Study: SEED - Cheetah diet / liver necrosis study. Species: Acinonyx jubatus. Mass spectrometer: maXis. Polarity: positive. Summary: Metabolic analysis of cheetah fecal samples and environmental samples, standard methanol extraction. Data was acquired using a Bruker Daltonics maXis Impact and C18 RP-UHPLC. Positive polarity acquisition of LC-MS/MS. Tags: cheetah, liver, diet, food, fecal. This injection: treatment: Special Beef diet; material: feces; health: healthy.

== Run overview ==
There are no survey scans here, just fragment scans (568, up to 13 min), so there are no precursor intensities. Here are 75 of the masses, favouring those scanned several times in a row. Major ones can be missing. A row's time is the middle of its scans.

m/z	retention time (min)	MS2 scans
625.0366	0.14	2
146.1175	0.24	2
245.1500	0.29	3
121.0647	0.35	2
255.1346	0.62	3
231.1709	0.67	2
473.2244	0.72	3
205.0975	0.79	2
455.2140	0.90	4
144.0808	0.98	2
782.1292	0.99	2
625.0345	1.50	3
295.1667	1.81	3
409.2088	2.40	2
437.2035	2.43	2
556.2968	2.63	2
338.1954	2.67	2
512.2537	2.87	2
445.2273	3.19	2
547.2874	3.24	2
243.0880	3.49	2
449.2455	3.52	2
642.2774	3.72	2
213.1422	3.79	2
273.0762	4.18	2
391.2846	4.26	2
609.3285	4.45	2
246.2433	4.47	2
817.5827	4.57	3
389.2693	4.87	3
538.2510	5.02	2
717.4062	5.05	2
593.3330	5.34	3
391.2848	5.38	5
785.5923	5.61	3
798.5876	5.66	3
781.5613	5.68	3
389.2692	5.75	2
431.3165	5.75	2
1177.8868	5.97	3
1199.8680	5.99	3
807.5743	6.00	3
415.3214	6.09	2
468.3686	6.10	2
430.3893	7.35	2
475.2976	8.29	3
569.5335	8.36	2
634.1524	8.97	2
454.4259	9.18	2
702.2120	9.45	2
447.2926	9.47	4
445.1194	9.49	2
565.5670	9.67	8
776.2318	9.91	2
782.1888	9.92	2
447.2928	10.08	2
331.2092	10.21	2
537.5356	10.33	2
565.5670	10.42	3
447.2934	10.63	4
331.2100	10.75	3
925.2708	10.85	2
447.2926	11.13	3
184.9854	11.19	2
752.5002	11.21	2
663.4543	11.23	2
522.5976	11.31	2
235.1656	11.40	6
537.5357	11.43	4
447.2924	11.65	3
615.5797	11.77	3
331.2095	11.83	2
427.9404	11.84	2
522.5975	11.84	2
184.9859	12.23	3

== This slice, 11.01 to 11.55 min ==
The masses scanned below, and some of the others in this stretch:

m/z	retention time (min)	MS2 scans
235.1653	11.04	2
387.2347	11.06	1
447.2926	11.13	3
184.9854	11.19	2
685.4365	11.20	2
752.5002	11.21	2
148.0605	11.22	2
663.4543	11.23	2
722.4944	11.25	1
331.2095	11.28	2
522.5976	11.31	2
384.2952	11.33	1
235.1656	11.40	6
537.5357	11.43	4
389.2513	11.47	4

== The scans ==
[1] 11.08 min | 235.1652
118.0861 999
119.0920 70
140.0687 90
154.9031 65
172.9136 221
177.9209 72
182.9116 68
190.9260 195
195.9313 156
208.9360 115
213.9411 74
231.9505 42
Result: The ion is C10H23N2O4+.
Annotated peaks: 118.0861 C5H12NO2+

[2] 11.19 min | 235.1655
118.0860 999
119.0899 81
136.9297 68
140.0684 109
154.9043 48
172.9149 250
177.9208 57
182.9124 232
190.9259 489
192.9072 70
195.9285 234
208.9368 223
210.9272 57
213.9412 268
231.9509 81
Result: The ion is C10H23N2O4+. Some main peaks are unassigned, so the spectrum may be mixed.

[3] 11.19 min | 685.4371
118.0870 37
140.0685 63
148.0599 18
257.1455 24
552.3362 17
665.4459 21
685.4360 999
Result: Ion formula probably C42H63NaO4P+. Another ion of the same compound would help confirm this.

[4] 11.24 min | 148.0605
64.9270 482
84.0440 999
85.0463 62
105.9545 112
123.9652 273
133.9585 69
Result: [M+H]+ of C5H9NO4; a weak lead is glutamic acid, NC(CCC(=O)O)C(=O)O or something close to it. Class: Carboxylic acids and derivatives.
Annotated peaks: 84.0440 C4H6NO+
Candidates for C5H9NO4 [M+H]+, with the chance of each: glutamic acid, NC(CCC(=O)O)C(=O)O 46%; other 54%

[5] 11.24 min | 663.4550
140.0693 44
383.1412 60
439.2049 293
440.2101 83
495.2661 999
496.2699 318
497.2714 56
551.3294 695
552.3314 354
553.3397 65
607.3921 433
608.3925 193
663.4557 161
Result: C42H63O4P, seen as [M+H]+. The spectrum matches Tris(2,4-di-tert-butylphenyl)phosphate, O=P(Oc1ccc(C(C)(C)C)cc1C(C)(C)C)(Oc1ccc(C(C)(C)C)cc1C(C)(C)C)Oc1ccc(C(C)(C)C)cc1C(C)(C)C (MSI level 2). Class: Organic acids and derivatives / Organic phosphoric acids and derivatives.
Annotated peaks: 383.1412 C22H24O4P+; 439.2049 C26H32O4P+; 495.2661 C30H40O4P+; 551.3294 C34H48O4P+; 607.3921 C38H56O4P+; 663.4557 precursor

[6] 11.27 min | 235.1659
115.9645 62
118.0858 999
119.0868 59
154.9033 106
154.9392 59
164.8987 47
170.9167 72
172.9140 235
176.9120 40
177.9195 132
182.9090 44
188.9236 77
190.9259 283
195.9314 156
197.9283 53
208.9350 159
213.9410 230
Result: The ion is C10H23N2O4+. Some main peaks are unassigned, so the spectrum may be mixed.

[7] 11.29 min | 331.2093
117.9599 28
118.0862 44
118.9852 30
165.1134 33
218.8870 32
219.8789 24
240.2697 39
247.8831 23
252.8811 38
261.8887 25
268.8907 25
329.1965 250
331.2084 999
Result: Small ions: 165.1134 C8H13N4+, 118.0862 C5H12NO2+.

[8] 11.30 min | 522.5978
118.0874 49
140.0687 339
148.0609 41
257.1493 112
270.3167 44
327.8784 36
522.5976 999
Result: Ion formula probably C36H76N+. This scan alone may not settle the call.

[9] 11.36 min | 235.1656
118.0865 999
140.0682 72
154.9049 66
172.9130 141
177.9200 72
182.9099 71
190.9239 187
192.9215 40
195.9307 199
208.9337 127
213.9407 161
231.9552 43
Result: The ion is C10H23N2O4+.
Annotated peaks: 118.0865 C5H12NO2+

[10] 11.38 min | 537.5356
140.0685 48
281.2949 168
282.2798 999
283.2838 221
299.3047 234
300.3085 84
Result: [M+H]+ of C34H68N2O2; a weak lead is N-[2-(hexadecanoylamino)ethyl]hexadecanamide, CCCCCCCCCCCCCCCC(=O)NCCNC(=O)CCCCCCCCCCCCCCC or something close to it. Class: Fatty Acyls.
Annotated peaks: 281.2949 C18H37N2+; 282.2798 C18H36NO+; 299.3047 C18H39N2O+

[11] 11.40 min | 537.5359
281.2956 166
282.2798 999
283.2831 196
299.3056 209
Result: [M+H]+ of C34H68N2O2; a weak lead is N-[2-(hexadecanoylamino)ethyl]hexadecanamide, CCCCCCCCCCCCCCCC(=O)NCCNC(=O)CCCCCCCCCCCCCCC or something close to it. Class: Fatty Acyls.
Annotated peaks: 281.2956 C18H37N2+; 282.2798 C18H36NO+; 299.3056 C18H39N2O+

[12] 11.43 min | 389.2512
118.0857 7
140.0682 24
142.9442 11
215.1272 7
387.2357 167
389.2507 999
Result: No confident match or formula.

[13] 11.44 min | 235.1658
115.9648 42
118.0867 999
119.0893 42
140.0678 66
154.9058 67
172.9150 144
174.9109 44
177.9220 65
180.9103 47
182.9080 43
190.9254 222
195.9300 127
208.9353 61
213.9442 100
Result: The ion is C10H23N2O4+.
Annotated peaks: 118.0867 C5H12NO2+

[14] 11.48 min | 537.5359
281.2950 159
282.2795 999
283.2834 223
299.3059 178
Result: [M+H]+ of C34H68N2O2; a weak lead is N-[2-(hexadecanoylamino)ethyl]hexadecanamide, CCCCCCCCCCCCCCCC(=O)NCCNC(=O)CCCCCCCCCCCCCCC or something close to it. Class: Fatty Acyls.
Annotated peaks: 281.2950 C18H37N2+; 282.2795 C18H36NO+; 299.3059 C18H39N2O+

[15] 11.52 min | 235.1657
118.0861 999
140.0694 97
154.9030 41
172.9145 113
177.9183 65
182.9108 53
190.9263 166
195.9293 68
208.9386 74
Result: The ion is C10H23N2O4+.
Annotated peaks: 118.0861 C5H12NO2+

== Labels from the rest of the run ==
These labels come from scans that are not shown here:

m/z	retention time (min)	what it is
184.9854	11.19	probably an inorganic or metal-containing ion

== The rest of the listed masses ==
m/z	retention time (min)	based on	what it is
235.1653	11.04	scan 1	C10H23N2O4+
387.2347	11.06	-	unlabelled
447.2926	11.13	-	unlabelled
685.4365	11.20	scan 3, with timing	probably [M+Na]+ of the molecule that gives 663.4543 (putatively Tris(2,4-di-tert-butylphenyl)phosphate), usually a lab contaminant
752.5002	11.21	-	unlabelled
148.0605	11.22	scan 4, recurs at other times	tentatively glutamic acid or an isomer, C5H9NO4 [M+H]+ (perhaps background, or a peak's tail)
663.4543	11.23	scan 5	putatively Tris(2,4-di-tert-butylphenyl)phosphate, C42H63O4P [M+H]+, usually a lab contaminant
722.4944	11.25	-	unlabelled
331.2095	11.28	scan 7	unlabelled
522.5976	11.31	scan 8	tentatively C36H76N+
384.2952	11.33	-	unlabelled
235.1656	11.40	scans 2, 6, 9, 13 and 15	probably C10H23N2O4+ (the spectrum may be mixed)
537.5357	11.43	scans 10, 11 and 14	tentatively N-[2-(hexadecanoylamino)ethyl]hexadecanamide or an isomer, C34H68N2O2 [M+H]+, usually a lab contaminant
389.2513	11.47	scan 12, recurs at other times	unlabelled (perhaps background, or a peak's tail)

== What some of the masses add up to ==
- At 11.23 min, 2 masses probably come from one molecule, putatively Tris(2,4-di-tert-butylphenyl)phosphate (C42H63O4P), usually a lab contaminant: 663.4543 [M+H]+ and 685.4365 [M+Na]+.